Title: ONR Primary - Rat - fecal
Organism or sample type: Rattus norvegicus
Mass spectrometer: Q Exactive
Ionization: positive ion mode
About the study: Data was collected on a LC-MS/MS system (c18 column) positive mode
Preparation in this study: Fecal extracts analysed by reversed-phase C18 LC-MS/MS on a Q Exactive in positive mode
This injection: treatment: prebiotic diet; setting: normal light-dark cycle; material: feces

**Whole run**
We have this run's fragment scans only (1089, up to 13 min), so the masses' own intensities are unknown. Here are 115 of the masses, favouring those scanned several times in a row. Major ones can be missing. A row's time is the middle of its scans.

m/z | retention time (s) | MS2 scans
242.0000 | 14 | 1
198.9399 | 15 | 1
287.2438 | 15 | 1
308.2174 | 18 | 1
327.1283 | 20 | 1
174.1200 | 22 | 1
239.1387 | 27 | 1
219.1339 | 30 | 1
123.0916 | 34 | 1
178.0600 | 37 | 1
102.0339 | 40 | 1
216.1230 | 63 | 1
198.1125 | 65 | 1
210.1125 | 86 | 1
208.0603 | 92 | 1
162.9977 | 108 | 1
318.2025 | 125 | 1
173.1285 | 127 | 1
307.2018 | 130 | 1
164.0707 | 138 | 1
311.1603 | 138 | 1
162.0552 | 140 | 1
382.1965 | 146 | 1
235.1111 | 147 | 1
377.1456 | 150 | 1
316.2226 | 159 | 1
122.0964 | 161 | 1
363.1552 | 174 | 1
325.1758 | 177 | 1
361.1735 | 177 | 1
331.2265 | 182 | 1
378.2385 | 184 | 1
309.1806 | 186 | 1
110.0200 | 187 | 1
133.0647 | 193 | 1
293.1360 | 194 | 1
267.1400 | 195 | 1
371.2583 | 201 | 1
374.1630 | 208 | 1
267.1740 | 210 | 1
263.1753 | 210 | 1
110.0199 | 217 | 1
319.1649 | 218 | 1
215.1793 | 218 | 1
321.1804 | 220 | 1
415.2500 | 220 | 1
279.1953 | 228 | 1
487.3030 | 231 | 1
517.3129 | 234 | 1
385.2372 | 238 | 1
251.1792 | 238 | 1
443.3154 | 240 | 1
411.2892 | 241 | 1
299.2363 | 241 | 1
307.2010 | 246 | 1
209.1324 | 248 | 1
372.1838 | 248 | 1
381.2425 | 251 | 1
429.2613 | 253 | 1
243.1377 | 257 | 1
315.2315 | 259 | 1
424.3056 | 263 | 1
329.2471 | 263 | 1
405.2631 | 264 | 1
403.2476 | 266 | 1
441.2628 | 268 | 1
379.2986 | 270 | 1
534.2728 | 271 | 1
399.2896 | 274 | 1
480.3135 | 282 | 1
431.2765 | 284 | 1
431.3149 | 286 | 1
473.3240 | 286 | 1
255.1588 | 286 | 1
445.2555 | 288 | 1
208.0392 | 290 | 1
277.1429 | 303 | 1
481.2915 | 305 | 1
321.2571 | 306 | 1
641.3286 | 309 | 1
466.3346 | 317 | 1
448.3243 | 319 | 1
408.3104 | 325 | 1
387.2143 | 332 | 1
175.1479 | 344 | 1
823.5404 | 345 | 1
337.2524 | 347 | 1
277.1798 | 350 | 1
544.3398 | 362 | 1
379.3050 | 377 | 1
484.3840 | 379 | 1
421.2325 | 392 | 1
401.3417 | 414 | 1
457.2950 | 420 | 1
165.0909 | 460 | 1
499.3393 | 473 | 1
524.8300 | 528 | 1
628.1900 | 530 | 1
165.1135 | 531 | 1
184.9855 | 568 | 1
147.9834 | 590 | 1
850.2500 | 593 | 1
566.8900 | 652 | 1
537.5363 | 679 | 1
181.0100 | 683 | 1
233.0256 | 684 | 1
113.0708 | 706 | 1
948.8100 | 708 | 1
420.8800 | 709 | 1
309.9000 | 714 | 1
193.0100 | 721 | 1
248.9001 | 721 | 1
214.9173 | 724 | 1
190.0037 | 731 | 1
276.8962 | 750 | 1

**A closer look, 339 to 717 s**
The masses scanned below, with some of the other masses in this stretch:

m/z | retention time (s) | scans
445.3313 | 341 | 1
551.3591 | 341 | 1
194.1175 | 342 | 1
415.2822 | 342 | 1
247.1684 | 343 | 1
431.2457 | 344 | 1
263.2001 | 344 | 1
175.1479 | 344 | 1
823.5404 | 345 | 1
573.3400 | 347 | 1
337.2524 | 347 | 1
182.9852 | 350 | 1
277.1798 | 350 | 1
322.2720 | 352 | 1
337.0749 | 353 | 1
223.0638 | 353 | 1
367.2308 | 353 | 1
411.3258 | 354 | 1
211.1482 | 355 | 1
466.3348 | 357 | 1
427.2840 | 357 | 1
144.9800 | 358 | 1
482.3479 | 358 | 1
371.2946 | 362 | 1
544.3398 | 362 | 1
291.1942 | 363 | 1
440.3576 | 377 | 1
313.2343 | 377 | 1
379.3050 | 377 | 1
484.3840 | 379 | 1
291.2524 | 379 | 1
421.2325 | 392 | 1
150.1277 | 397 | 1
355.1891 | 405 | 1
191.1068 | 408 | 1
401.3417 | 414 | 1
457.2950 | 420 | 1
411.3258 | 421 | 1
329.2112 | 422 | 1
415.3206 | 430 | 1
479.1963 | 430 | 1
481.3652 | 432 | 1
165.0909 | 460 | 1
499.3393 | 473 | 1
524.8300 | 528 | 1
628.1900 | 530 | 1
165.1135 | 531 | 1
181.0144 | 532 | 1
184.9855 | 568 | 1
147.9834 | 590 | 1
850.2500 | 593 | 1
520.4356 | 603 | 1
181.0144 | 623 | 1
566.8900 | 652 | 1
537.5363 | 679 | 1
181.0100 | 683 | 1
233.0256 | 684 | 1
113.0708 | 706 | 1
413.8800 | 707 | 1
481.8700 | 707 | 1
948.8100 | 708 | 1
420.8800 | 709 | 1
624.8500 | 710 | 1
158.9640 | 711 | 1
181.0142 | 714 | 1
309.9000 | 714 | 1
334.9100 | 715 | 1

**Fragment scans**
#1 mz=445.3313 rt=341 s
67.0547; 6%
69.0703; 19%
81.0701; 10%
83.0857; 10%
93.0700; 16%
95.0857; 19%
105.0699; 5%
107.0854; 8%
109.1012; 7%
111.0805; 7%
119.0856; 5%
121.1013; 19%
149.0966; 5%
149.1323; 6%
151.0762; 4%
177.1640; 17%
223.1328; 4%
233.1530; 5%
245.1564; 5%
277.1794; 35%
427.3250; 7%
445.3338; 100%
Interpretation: Ion C28H45O4+, likely [M+H]+ of C28H44O4; structure open. (p = 0.83).
Peak assignments:
  67.0547: C5H7+
  69.0703: C5H9+
  81.0701: C6H9+
  83.0857: C6H11+
  93.0700: C7H9+
  95.0857: C7H11+
  105.0699: C8H9+
  107.0854: C8H11+
  109.1012: C8H13+
  111.0805: C7H11O+
  119.0856: C9H11+
  121.1013: C9H13+
  149.0966: C10H13O+
  149.1323: C11H17+
  151.0762: C9H11O2+
  177.1640: C13H21+
  223.1328: C13H19O3+
  233.1530: C15H21O2+
  277.1794: C17H25O3+
  445.3338: C28H45O4+ precursor

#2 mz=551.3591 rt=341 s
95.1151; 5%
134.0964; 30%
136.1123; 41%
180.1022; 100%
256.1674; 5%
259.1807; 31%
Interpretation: Low-mass fragments fit 136.1123 C9H14N+, 134.0964 C9H12N+. Tentative formulas, best first: C32H47N4O4+, score 0.16.

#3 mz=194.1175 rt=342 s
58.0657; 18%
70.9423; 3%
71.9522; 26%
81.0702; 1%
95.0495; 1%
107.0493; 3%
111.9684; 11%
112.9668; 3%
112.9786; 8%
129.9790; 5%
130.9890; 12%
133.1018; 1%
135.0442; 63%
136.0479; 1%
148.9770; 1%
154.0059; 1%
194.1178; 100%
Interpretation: Ion C11H16NO2+, likely [M]+ of C11H16NO2; structure open. (p = 0.81).
Candidates for C11H16NO2 [M]+, with the chance of each:
  (4-carboxyphenyl)methyl-trimethylazanium, C[N+](C)(C)Cc1ccc(C(=O)O)cc1 0.48
  (3-carboxyphenyl)methyl-trimethylazanium, C[N+](C)(C)Cc1cccc(C(=O)O)c1 0.03
  something else 0.49
Peak assignments:
  58.0657: C3H8N+
  107.0493: C7H7O+ (C4H9NO lost)
  135.0442: C8H7O2+ (C3H9N lost)
  194.1178: C11H16NO2+ precursor

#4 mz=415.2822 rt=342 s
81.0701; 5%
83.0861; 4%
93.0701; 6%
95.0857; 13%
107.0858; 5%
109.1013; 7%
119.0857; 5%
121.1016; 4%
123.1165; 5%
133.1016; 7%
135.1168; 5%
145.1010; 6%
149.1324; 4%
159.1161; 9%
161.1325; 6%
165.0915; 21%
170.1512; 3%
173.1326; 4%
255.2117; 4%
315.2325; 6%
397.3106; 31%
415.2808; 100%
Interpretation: Best ion formula, uncertain: C24H40NaO4+. (p = 0.89).
Peak assignments:
  81.0701: C6H9+
  83.0861: C6H11+
  93.0701: C7H9+
  95.0857: C7H11+
  107.0858: C8H11+
  109.1013: C8H13+
  119.0857: C9H11+
  121.1016: C9H13+
  123.1165: C9H15+
  133.1016: C10H13+
  135.1168: C10H15+
  145.1010: C11H13+
  149.1324: C11H17+
  159.1161: C12H15+
  161.1325: C12H17+
  165.0915: C10H13O2+
  173.1326: C13H17+
  255.2117: C19H27+
  315.2325: C21H31O2+
  415.2808: C24H40NaO4+ precursor

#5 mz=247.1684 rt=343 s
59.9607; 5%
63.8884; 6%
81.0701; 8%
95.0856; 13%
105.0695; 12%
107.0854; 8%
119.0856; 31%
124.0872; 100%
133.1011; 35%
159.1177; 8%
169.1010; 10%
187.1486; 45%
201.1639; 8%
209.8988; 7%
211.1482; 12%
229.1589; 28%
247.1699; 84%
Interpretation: Best ion formula, uncertain: C16H23O2+. (p = 0.86).
Peak assignments:
  81.0701: C6H9+
  95.0856: C7H11+
  105.0695: C8H9+
  107.0854: C8H11+
  119.0856: C9H11+
  133.1011: C10H13+
  159.1177: C12H15+ (C4H8O2 lost)
  169.1010: C13H13+
  187.1486: C14H19+ (C2H4O2 lost)
  201.1639: C15H21+ (CH2O2 lost)
  211.1482: C16H19+ (2 H2O lost)
  229.1589: C16H21O+ (H2O lost)
  247.1699: C16H23O2+ precursor

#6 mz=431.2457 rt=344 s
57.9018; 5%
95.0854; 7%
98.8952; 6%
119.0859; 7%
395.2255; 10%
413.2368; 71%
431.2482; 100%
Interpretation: Mass differences fit H2O to 413.2368, 2 H2O to 395.2255. Tentative formulas, best first: C25H36ClN2O2+, score 0.74. Top candidate: [M+H]+ of C25H35ClN2O2. If C25H36ClN2O2+: peaks explained: 413.2368 C25H34ClN2O+, 395.2255 C25H32ClN2+, 119.0859 C9H11+, 95.0854 C7H11+.

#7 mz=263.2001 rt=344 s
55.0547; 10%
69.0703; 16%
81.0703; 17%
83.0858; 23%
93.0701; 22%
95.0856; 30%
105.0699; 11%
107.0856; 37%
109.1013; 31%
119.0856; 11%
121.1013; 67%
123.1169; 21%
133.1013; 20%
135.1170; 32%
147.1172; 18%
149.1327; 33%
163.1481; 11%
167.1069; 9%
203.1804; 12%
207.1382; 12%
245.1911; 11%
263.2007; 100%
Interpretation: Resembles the [M+H]+ spectrum of b-Caryophyllene oxide (C=C1CCC2OC2(C)CCC2C1CC2(C)C, m/z 221.1900); the precursor differs by +C2H2O. 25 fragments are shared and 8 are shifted. Likely C17H26O2, observed as [M+H]+. Suggests an acetyl group added. The formula is firmer than the structure.
Peak assignments:
  55.0547: C4H7+
  69.0703: C5H9+
  81.0703: C6H9+
  83.0858: C6H11+
  93.0701: C7H9+
  95.0856: C7H11+
  105.0699: C8H9+
  107.0856: C8H11+
  109.1013: C8H13+
  119.0856: C9H11+
  121.1013: C9H13+
  123.1169: C9H15+
  133.1013: C10H13+
  135.1170: C10H15+
  147.1172: C11H15+
  149.1327: C11H17+
  163.1481: C12H19+
  167.1069: C10H15O2+ (C7H12 lost)
  203.1804: C15H23+ (C2H4O2 lost)
  207.1382: C13H19O2+ (C4H8 lost)
  245.1911: C17H25O+ (H2O lost)
  263.2007: C17H27O2+ precursor

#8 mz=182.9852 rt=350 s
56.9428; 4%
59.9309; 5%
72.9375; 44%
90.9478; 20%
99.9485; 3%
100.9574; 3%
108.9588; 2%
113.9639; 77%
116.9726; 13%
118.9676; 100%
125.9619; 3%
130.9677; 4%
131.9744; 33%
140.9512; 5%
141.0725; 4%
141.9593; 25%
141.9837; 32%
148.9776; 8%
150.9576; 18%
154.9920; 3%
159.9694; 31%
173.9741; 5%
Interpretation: Likely inorganic or metal-containing ion. (p = 0.80)

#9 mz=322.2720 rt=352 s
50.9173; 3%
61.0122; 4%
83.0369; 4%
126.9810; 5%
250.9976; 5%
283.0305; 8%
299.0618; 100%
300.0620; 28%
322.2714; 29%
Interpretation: Likely siloxane background ion. (p = 0.95)

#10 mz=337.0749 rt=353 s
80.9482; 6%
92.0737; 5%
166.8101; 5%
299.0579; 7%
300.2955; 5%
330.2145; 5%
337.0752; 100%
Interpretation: Likely siloxane background ion. This scan alone may not settle the call. (p = 0.93)

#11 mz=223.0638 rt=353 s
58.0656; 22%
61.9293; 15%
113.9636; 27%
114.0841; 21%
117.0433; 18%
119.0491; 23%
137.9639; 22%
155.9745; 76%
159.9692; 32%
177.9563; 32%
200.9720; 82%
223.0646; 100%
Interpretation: Likely inorganic or metal-containing ion. (p = 0.80)

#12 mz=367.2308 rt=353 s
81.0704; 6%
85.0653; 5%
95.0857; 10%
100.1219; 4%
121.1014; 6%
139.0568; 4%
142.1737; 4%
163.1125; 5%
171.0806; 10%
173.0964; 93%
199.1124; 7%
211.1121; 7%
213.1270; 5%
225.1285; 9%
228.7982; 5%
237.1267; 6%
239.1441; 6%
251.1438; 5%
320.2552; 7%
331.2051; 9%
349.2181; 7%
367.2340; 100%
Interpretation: Tentative formulas, best first: C17H35O8+, score 0.63. Top candidate: [M+H]+ of C17H34O8. If C17H35O8+: fragment formulas: 199.1124 C14H15O+, 173.0964 C12H13O+, 171.0806 C12H11O+, 163.1125 C11H15O+, 121.1014 C9H13+, 95.0857 C7H11+, 85.0653 C5H9O+, 81.0704 C6H9+.

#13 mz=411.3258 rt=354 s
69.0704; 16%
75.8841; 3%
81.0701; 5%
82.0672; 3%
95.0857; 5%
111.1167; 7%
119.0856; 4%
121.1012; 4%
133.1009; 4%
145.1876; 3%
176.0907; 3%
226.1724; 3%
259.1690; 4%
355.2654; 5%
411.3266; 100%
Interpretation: Best ion formula, uncertain: C28H43O2+. (p = 0.73).
Candidates, with the chance of each:
  CC(C)CCCC(C)C1CCC2C3C=CC4=CC(=O)C5OC5(C)C4(C)C3CCC12C as [M+H]+ 0.24
  C=C(CCC1(C)OC2C3CC1C21CCC2C(=CCC4CC(O)CCC42C)C31)C(C)C as [M+H]+ 0.06
  Sinugrandisterol C, C=C(CCC(C)C1CCC2C3C(O)C4OC45CC(O)CC(O)C5(C)C3CCC12C)C(C)C as [M+H-2H2O]+ 0.04
  something else 0.66
Peak assignments:
  69.0704: C5H9+
  81.0701: C6H9+
  95.0857: C7H11+
  111.1167: C8H15+
  119.0856: C9H11+
  121.1012: C9H13+
  133.1009: C10H13+
  226.1724: C17H22+•
  259.1690: C17H23O2+
  411.3266: C28H43O2+ precursor

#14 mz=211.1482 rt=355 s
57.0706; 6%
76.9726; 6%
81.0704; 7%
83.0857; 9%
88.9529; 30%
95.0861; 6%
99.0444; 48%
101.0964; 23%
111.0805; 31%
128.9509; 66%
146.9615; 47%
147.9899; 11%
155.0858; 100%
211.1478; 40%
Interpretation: The ion is C16H19+. This scan alone may not settle the call. Much of the strong signal is not assigned to this ion.

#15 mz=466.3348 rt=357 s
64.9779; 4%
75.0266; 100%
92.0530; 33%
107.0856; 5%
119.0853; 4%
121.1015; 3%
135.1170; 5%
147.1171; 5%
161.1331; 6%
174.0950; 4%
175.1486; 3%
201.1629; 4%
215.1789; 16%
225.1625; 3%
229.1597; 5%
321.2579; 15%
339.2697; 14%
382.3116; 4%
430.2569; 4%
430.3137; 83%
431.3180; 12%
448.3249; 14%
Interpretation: Tentatively CSCCNC(=O)CCC(C)C1CCC2C3CCC4CC(O)CCC4(C)C3CC(O)C12C or a related isomer (C27H47NO3S, [M+H]+). (p = 0.52). Class: Steroids and steroid derivatives.
Candidates for C27H47NO3S [M+H]+, with the chance of each:
  CSCCNC(=O)CCC(C)C1CCC2C3CCC4CC(O)CCC4(C)C3CC(O)C12C 0.30
  CSCCNC(=O)CCC(C)C1CCC2C3C(O)CC4CC(O)CCC4(C)C3CCC12C 0.19
  something else 0.51
Peak assignments:
  75.0266: C3H7S+
  92.0530: C3H10NS+
  107.0856: C8H11+
  119.0853: C9H11+
  135.1170: C10H15+
  147.1171: C11H15+
  161.1331: C12H17+
  215.1789: C16H23+
  229.1597: C16H21O+
  321.2579: C24H33+
  339.2697: C24H35O+
  430.3137: C27H44NOS+ (2 H2O lost)
  448.3249: C27H46NO2S+ (H2O lost)

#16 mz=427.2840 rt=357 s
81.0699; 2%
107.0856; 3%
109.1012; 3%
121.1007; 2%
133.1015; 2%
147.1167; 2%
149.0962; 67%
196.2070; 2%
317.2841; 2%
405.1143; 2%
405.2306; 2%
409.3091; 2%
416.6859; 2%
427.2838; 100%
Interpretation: Best ion formula, uncertain: C27H39O4+. (p = 0.73).
Peak assignments:
  107.0856: C8H11+
  109.1012: C8H13+
  149.0962: C10H13O+
  427.2838: C27H39O4+ precursor

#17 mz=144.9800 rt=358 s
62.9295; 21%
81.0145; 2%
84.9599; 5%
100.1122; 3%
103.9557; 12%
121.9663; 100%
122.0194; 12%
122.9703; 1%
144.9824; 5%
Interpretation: Likely inorganic or metal-containing ion. (p = 0.80)

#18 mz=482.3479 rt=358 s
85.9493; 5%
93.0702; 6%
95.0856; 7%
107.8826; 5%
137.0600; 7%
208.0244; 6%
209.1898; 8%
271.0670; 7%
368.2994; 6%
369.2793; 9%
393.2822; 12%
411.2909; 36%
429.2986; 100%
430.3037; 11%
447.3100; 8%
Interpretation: Ion C27H48NO6+, likely [M+NH4]+ of C27H44O6; structure open. (p = 0.93). Class: Steroids and steroid derivatives.
Candidates for C27H44O6 [M+NH4]+, with the chance of each:
  Ecdysone, CC(C(O)CCC(C)(C)O)C1CCC2(O)C3=CC(=O)C4CC(O)C(O)CC4(C)C3CCC12C 0.13
  CC(=CCCC(C)C1CCC2C3C(O)C(O)C4CC(O)CCC4(C)C3CC(O)C12C)C(=O)O 0.04
  CC(CCCC(C)C1CCC2C3C(CCC12C)C1(C)CCC(O)(O)CC1=CC3(O)O)C(=O)O 0.03
  something else 0.80
Peak assignments:
  93.0702: C7H9+
  95.0856: C7H11+
  137.0600: C8H9O2+
  209.1898: C14H25O+
  369.2793: C25H37O2+
  411.2909: C27H39O3+
  429.2986: C27H41O4+ (2 H2O + NH3 lost)
  447.3100: C27H43O5+ (H2O + NH3 lost)

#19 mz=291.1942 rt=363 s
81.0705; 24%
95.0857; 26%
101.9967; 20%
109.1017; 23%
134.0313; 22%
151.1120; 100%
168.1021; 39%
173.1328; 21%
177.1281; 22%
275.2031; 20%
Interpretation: The ion is C18H27O3+. This scan alone may not settle the call. (p = 0.90).
Peak assignments:
  81.0705: C6H9+
  95.0857: C7H11+
  109.1017: C8H13+
  151.1120: C10H15O+
  173.1328: C13H17+
  177.1281: C12H17O+

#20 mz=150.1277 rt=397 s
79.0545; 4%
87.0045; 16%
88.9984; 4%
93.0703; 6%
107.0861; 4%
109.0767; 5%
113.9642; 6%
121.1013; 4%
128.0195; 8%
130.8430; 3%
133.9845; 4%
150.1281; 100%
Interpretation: Best ion formula, uncertain: C10H16N+.

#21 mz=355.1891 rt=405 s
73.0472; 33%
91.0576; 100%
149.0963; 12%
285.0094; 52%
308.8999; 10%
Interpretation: Likely siloxane background ion. (p = 0.95)

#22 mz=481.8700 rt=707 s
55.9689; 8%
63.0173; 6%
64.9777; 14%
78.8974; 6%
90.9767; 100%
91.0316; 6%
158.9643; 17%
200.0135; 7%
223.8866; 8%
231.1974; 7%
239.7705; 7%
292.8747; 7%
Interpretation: Likely inorganic or metal-containing ion. (p = 0.65)

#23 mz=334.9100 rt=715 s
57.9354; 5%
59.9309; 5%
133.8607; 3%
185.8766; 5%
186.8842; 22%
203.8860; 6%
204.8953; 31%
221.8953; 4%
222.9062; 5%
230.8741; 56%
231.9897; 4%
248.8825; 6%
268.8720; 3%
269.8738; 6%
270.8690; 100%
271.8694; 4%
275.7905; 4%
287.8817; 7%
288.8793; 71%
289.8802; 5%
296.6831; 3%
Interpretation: Likely inorganic or metal-containing ion. (p = 0.80)

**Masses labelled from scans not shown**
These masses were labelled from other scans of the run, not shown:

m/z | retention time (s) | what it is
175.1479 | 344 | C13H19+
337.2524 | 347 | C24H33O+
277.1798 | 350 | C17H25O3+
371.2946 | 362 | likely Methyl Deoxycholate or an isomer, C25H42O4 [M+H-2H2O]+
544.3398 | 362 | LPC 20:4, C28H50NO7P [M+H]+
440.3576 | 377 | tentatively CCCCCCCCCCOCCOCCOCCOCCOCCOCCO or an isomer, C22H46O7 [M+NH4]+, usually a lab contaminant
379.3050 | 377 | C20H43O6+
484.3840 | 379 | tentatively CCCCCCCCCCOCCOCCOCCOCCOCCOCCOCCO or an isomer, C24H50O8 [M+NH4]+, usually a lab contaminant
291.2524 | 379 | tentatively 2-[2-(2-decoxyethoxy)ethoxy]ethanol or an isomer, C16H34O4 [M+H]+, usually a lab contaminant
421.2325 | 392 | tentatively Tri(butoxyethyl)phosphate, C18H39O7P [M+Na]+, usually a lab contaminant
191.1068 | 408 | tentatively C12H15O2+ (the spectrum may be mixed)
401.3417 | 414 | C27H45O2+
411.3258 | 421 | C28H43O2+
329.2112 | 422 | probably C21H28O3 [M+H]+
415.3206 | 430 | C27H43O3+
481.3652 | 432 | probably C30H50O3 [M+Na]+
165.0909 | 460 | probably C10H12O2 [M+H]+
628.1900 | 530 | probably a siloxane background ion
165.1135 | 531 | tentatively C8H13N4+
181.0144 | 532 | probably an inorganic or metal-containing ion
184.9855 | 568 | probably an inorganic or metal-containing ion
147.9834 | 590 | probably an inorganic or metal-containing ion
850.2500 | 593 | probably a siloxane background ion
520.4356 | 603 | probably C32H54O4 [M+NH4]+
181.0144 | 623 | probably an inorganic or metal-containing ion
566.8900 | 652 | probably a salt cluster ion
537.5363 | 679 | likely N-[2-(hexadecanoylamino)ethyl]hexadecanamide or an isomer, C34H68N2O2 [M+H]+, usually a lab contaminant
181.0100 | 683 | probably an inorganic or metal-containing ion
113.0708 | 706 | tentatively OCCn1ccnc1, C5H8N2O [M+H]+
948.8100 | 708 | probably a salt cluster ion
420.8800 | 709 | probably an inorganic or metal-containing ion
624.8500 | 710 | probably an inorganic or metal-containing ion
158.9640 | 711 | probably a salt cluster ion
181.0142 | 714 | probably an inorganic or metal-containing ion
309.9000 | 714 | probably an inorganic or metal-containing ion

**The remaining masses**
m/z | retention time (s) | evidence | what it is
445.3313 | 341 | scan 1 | probably C28H44O4 [M+H]+
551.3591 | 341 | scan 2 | no label
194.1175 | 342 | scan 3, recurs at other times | probably C11H16NO2 [M]+ (perhaps background, or a peak's tail)
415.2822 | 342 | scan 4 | tentatively C24H40NaO4+
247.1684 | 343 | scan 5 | tentatively C16H23O2+
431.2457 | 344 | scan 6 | no label
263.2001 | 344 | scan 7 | probably C17H26O2 [M+H]+
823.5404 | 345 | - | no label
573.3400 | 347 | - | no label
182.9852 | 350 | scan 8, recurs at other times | probably an inorganic or metal-containing ion (perhaps background, or a peak's tail)
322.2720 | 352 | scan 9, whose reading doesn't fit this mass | no label
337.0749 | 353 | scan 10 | probably a siloxane background ion
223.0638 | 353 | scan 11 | probably an inorganic or metal-containing ion
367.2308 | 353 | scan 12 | no label
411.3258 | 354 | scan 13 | tentatively C28H43O2+
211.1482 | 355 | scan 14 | probably C16H19+ (the spectrum may be mixed)
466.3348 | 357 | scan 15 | tentatively CSCCNC(=O)CCC(C)C1CCC2C3CCC4CC(O)CCC4(C)C3CC(O)C12C or an isomer, C27H47NO3S [M+H]+
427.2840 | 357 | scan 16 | tentatively C27H39O4+
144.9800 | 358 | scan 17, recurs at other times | probably an inorganic or metal-containing ion (perhaps background, or a peak's tail)
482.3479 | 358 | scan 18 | probably C27H44O6 [M+NH4]+
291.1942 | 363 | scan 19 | probably C18H27O3+
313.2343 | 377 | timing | probably [M+Na]+ of the molecule that gives 291.2524 (tentatively 2-[2-(2-decoxyethoxy)ethoxy]ethanol or an isomer), usually a lab contaminant
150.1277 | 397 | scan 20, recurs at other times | tentatively C10H16N+ (perhaps background, or a peak's tail)
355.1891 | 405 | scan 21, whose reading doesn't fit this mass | no label
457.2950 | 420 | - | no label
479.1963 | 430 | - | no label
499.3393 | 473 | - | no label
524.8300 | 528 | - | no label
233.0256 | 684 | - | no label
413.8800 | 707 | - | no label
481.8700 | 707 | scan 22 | probably an inorganic or metal-containing ion
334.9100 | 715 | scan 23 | probably an inorganic or metal-containing ion

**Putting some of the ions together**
- At 379 s, 2 masses probably come from one molecule, tentatively 2-[2-(2-decoxyethoxy)ethoxy]ethanol or an isomer (C16H34O4), usually a lab contaminant: 291.2524 [M+H]+ and 313.2343 [M+Na]+.